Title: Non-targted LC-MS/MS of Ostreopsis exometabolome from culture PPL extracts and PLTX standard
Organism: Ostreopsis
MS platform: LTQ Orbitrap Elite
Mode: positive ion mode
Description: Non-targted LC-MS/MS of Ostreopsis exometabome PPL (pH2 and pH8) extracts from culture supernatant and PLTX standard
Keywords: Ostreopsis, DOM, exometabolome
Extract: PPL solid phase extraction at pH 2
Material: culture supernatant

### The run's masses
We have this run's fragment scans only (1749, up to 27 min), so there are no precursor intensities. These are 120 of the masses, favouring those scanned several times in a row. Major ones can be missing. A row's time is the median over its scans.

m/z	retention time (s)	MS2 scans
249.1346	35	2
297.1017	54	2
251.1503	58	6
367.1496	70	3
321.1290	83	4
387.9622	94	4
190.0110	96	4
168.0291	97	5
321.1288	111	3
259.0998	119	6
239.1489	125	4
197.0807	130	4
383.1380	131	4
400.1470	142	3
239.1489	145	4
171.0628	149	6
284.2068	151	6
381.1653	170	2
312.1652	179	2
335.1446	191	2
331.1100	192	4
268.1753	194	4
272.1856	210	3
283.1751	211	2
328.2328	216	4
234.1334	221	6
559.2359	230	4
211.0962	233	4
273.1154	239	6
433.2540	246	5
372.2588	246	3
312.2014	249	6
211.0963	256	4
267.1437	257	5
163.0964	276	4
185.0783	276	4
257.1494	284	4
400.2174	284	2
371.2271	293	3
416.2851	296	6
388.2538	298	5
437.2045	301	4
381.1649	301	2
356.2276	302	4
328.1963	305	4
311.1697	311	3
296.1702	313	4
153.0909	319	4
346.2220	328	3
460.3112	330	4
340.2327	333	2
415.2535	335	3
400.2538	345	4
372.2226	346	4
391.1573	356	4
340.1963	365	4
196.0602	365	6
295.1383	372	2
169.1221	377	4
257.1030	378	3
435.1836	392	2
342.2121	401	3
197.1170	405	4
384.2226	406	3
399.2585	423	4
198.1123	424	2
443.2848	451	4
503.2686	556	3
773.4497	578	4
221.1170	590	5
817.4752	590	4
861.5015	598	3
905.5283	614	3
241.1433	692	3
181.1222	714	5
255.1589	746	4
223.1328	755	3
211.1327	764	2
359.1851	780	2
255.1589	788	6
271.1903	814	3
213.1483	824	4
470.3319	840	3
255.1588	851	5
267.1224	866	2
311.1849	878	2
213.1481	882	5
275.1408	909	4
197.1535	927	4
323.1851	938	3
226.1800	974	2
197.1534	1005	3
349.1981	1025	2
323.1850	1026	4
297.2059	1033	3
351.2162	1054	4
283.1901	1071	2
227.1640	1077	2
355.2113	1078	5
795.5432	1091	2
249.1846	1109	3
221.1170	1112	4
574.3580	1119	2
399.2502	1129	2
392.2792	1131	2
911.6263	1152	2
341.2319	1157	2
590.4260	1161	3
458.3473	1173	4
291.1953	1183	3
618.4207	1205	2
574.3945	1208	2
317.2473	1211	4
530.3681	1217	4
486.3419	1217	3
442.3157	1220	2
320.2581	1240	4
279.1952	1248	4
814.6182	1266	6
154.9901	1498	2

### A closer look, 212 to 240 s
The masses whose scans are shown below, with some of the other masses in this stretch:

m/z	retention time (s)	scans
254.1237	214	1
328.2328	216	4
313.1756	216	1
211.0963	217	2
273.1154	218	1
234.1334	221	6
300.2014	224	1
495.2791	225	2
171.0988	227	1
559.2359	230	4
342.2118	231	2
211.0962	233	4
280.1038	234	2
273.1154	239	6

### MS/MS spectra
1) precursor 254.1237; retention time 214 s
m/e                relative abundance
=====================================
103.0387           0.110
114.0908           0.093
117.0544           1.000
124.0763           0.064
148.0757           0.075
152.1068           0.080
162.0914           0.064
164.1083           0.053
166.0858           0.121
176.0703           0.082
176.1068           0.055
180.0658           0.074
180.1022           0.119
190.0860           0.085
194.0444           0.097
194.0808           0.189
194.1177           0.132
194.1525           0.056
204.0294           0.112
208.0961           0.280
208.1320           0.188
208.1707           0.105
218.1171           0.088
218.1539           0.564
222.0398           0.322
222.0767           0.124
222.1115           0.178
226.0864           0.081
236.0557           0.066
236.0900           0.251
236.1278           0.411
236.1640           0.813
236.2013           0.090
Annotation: By mass alone: 117.0544 C5H9O3+, 114.0908 C6H12NO+, 103.0387 C4H7O3+. Formula: undetermined. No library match.

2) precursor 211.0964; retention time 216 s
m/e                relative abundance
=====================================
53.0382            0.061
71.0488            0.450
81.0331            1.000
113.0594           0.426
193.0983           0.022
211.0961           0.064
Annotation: Composition C11H15O4+; not identified further. Estimated probability 1.00.
Peak assignments:
  211.0961 C11H15O4+ precursor
  113.0594 C6H9O2+ (C5H6O2 lost)
  81.0331 C5H5O+
  71.0488 C4H7O+
  53.0382 C4H5+

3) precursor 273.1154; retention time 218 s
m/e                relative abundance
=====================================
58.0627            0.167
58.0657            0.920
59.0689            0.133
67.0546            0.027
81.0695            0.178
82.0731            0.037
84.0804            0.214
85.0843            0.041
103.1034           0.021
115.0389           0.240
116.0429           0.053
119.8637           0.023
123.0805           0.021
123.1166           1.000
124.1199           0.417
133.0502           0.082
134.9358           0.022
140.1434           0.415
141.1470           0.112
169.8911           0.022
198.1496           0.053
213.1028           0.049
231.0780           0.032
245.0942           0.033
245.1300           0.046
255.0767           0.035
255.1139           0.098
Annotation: By mass alone: 133.0502 C6H5N4+, 123.1166 C9H15+, 115.0389 C5H7O3+, 81.0695 C6H9+. Formula: undetermined. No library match.

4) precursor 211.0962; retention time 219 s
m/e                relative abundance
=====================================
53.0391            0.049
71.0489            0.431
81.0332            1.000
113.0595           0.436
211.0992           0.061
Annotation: Composition C11H15O4+; not identified further. Estimated probability 1.00.
Peak assignments:
  113.0595 C6H9O2+ (C5H6O2 lost)
  81.0332 C5H5O+
  71.0489 C4H7O+
  53.0391 C4H5+

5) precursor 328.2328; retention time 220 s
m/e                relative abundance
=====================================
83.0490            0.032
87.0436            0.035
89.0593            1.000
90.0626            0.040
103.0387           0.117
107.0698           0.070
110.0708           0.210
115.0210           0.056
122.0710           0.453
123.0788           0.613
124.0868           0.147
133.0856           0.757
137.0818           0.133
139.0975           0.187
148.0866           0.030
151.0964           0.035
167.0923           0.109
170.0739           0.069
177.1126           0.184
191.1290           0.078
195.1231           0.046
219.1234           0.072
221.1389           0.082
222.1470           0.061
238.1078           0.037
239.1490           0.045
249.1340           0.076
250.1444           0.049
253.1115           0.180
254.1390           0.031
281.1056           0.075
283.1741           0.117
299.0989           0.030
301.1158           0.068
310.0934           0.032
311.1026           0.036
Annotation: Precursor loses C2H7N to 283.1741. By mass alone: 167.0923 C7H11N4O+, 139.0975 C6H11N4+, 137.0818 C6H9N4+, 124.0868 C6H10N3+, 122.0710 C6H8N3+, 110.0708 C5H8N3+, 107.0698 C4H11O3+, 103.0387 C4H7O3+, 89.0593 C4H9O2+. Formula: undetermined. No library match.

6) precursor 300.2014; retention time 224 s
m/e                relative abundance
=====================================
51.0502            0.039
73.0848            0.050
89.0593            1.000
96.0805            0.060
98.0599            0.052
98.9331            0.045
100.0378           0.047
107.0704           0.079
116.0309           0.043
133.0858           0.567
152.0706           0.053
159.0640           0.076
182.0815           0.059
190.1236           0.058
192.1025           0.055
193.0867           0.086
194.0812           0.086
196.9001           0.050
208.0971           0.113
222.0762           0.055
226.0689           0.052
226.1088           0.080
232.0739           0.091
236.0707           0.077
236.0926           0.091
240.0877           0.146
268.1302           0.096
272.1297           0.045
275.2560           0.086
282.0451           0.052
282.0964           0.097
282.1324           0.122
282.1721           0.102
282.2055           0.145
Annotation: By mass alone: 107.0704 C4H11O3+, 98.0599 C5H8NO+, 96.0805 C6H10N+, 89.0593 C4H9O2+. Formula: undetermined. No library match.

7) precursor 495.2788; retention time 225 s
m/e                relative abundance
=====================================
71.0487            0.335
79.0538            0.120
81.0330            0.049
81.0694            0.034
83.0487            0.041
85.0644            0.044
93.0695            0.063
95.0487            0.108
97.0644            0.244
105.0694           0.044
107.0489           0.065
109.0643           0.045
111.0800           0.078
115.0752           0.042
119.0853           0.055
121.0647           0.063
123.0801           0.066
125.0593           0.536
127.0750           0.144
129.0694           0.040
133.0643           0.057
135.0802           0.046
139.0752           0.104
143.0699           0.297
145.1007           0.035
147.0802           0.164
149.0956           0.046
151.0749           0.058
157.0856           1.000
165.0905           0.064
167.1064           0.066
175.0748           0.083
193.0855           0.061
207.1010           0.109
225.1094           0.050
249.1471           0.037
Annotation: Formula candidates: C23H43O11+ 0.54. The first would be C23H42O11 as [M+H]+. Assuming C23H43O11+: assigned ions: 207.1010 C12H15O3+, 193.0855 C11H13O3+, 175.0748 C11H11O2+, 167.1064 C10H15O2+, 165.0905 C10H13O2+, 157.0856 C8H13O3+, 151.0749 C9H11O2+, 149.0956 C10H13O+, 147.0802 C10H11O+, 143.0699 C7H11O3+, 139.0752 C8H11O2+, 135.0802 C9H11O+, 133.0643 C9H9O+, 129.0694 C10H9+, 127.0750 C7H11O2+, 125.0593 C7H9O2+, 123.0801 C8H11O+, 121.0647 C8H9O+, 119.0853 C9H11+, 115.0752 C6H11O2+, 111.0800 C7H11O+, 109.0643 C7H9O+, 107.0489 C7H7O+, 105.0694 C8H9+, 97.0644 C6H9O+, 95.0487 C6H7O+, 93.0695 C7H9+, 85.0644 C5H9O+, 83.0487 C5H7O+, 81.0330 C5H5O+, 79.0538 C6H7+, 71.0487 C4H7O+. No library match.

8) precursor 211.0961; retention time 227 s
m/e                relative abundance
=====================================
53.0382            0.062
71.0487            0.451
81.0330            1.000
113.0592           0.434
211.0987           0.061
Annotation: Composition C11H15O4+; not identified further. Estimated probability 1.00.
Peak assignments:
  113.0592 C6H9O2+ (C5H6O2 lost)
  81.0330 C5H5O+
  71.0487 C4H7O+
  53.0382 C4H5+

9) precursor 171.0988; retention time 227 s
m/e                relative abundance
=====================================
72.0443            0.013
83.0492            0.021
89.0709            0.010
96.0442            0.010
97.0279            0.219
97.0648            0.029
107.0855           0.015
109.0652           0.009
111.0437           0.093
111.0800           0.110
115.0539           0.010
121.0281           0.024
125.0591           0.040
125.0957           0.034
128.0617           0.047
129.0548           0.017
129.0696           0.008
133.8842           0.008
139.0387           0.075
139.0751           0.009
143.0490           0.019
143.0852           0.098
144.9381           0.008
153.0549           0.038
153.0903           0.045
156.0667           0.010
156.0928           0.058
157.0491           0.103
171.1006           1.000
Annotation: By mass alone: 125.0591 C7H9O2+, 111.0437 C6H7O2+, 97.0648 C6H9O+, 97.0279 C5H5O2+. Formula: undetermined. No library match.

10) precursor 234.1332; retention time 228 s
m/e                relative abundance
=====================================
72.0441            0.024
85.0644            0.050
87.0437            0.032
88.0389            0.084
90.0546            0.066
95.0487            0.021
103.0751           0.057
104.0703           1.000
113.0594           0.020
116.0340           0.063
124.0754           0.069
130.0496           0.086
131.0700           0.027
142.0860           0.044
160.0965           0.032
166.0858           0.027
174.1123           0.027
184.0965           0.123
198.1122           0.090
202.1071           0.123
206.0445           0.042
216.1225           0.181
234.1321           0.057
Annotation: Tentatively Methyl pantothenate, COC(=O)CCNC(=O)C(O)C(C)(C)CO (C10H19NO5, [M+H]+). Estimated probability 0.64.
Peak assignments:
  234.1321 C10H20NO5+ precursor
  216.1225 C10H18NO4+ (H2O lost)
  202.1071 C9H16NO4+ (CH4O lost)
  198.1122 C10H16NO3+ (2 H2O lost)
  184.0965 C9H14NO3+
  142.0860 C7H12NO2+ (C3H8O3 lost)
  130.0496 C5H8NO3+
  124.0754 C7H10NO+
  116.0340 C4H6NO3+
  104.0703 C4H10NO2+
  103.0751 C5H11O2+
  90.0546 C3H8NO2+
  88.0389 C3H6NO2+
  85.0644 C5H9O+
Chance of each structure for C10H19NO5 [M+H]+:
  Methyl pantothenate, COC(=O)CCNC(=O)C(O)C(C)(C)CO, p=0.64
  other, p=0.36

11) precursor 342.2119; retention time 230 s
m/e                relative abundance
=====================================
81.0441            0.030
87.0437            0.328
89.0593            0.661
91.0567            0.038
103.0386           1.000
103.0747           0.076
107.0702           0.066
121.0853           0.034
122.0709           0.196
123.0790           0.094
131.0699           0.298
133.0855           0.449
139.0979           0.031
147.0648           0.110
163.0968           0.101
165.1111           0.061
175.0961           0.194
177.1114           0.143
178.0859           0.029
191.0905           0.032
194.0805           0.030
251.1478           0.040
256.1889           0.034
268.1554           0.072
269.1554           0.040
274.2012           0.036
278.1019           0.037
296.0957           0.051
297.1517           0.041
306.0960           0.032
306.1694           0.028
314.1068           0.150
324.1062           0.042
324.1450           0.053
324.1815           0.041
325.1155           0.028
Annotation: C14H32NO8+; most likely C14H28O8 as [M+NH4]+. No structure assigned. Estimated probability 0.95.
Peak assignments:
  177.1114 C8H17O4+
  175.0961 C8H15O4+
  165.1111 C7H17O4+
  163.0968 C7H15O4+
  147.0648 C6H11O4+
  133.0855 C6H13O3+
  131.0699 C6H11O3+
  107.0702 C4H11O3+
  103.0747 C5H11O2+
  103.0386 C4H7O3+
  89.0593 C4H9O2+
  87.0437 C4H7O2+
Chance of each structure for C14H28O8 [M+NH4]+:
  CCOC(=O)COCCOCCOCCOCCOCCO, p=0.50
  other, p=0.50

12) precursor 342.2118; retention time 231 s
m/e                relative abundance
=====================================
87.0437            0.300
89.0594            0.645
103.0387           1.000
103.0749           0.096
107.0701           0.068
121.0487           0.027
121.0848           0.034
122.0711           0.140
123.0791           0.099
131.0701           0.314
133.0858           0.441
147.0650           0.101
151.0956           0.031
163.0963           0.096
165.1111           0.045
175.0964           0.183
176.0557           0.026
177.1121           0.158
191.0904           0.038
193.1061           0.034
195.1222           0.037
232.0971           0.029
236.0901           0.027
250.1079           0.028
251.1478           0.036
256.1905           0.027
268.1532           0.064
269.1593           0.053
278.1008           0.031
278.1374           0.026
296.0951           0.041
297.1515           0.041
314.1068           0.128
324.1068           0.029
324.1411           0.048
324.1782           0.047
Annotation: [M+NH4]+ of C14H28O8; a weak lead is CCOC(=O)COCCOCCOCCOCCOCCO or something close to it. Estimated probability 0.51.
Peak assignments:
  269.1593 C11H25O7+ (C3H7NO lost)
  177.1121 C8H17O4+
  175.0964 C8H15O4+
  165.1111 C7H17O4+
  163.0963 C7H15O4+
  147.0650 C6H11O4+
  133.0858 C6H13O3+
  131.0701 C6H11O3+
  107.0701 C4H11O3+
  103.0749 C5H11O2+
  103.0387 C4H7O3+
  89.0594 C4H9O2+
  87.0437 C4H7O2+
Chance of each structure for C14H28O8 [M+NH4]+:
  CCOC(=O)COCCOCCOCCOCCOCCO, p=0.42
  other, p=0.58

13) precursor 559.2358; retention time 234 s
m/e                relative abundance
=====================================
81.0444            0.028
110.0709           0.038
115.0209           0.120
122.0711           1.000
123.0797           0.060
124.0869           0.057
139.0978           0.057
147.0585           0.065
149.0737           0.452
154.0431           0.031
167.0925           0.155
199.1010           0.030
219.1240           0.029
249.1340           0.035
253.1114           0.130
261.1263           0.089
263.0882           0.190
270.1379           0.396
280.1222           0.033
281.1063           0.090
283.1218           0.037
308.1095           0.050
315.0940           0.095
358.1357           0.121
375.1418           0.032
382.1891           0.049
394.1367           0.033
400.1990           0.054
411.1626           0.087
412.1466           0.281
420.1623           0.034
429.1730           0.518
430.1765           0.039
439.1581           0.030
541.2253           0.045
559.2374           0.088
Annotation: C23H39N6O6S2+; most likely C23H38N6O6S2 as [M+H]+. No structure assigned. Estimated probability 0.83.
Peak assignments:
  559.2374 C23H39N6O6S2+ precursor
  541.2253 C23H37N6O5S2+ (H2O lost)
  429.1730 C17H29N6O3S2+
  412.1466 C17H26N5O3S2+
  411.1626 C17H27N6O2S2+
  382.1891 C17H28N5O3S+
  358.1357 C14H24N5O2S2+
  315.0940 C12H19N4O2S2+
  308.1095 C11H22N3O3S2+
  270.1379 C11H20N5OS+
  253.1114 C11H17N4OS+
  167.0925 C7H11N4O+
  149.0737 C5H13N2OS+
  147.0585 C5H11N2OS+
  139.0978 C6H11N4+
  124.0869 C6H10N3+
  123.0797 C8H11O+
  122.0711 C6H8N3+
  115.0209 C5H7OS+
Chance of each structure for C23H38N6O6S2 [M+H]+:
  CC(=C(CCO)SSCCNC(=O)CCNC(=O)C(O)C(C)(C)CO)N(C=O)Cc1cnc(C)nc1N (in silico), p=0.10
  other, p=0.90

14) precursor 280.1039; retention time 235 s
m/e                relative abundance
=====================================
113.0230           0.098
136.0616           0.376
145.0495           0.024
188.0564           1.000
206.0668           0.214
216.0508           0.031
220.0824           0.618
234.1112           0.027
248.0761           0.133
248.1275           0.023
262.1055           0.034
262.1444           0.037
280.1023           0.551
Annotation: C11H14N5O4+; most likely C11H13N5O4 as [M+H]+. No structure assigned. Estimated probability 0.97.
Peak assignments:
  280.1023 C11H14N5O4+ precursor
  220.0824 C9H10N5O2+ (C2H4O2 lost)
  206.0668 C8H8N5O2+ (C3H6O2 lost)
  188.0564 C8H6N5O+ (C3H8O3 lost)
  136.0616 C5H6N5+
  113.0230 C5H5O3+
Chance of each structure for C11H13N5O4 [M+H]+:
  COC(=O)CC(Nc1ncnc2nc[nH]c12)C(=O)OC (in silico), p=0.17
  other, p=0.83

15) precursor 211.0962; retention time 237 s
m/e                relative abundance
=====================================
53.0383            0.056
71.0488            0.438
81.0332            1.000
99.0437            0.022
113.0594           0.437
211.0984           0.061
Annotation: Composition C11H15O4+; not identified further. Estimated probability 1.00.
Peak assignments:
  211.0984 C11H15O4+ precursor
  113.0594 C6H9O2+ (C5H6O2 lost)
  81.0332 C5H5O+
  71.0488 C4H7O+
  53.0383 C4H5+

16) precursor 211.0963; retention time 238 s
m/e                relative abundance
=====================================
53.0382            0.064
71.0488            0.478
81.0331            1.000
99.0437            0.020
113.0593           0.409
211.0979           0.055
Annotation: Composition C11H15O4+; not identified further. Estimated probability 1.00.
Peak assignments:
  211.0979 C11H15O4+ precursor
  113.0593 C6H9O2+ (C5H6O2 lost)
  81.0331 C5H5O+
  71.0488 C4H7O+
  53.0382 C4H5+

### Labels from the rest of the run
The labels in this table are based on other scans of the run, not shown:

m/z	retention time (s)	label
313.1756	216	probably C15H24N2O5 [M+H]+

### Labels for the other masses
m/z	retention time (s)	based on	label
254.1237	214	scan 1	not assigned
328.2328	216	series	probably a PEG-type polymer or detergent, in a series 44.026 Da apart in neutral mass
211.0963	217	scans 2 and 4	C11H15O4+
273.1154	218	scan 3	not assigned
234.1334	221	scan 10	tentatively Methyl pantothenate, C10H19NO5 [M+H]+
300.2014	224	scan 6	not assigned
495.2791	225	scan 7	not assigned
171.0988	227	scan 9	not assigned
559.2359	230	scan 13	probably C23H38N6O6S2 [M+H]+
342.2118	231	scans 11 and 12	tentatively CCOC(=O)COCCOCCOCCOCCOCCO or an isomer, C14H28O8 [M+NH4]+, usually a lab contaminant
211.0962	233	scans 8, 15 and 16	C11H15O4+
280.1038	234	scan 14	probably C11H13N5O4 [M+H]+
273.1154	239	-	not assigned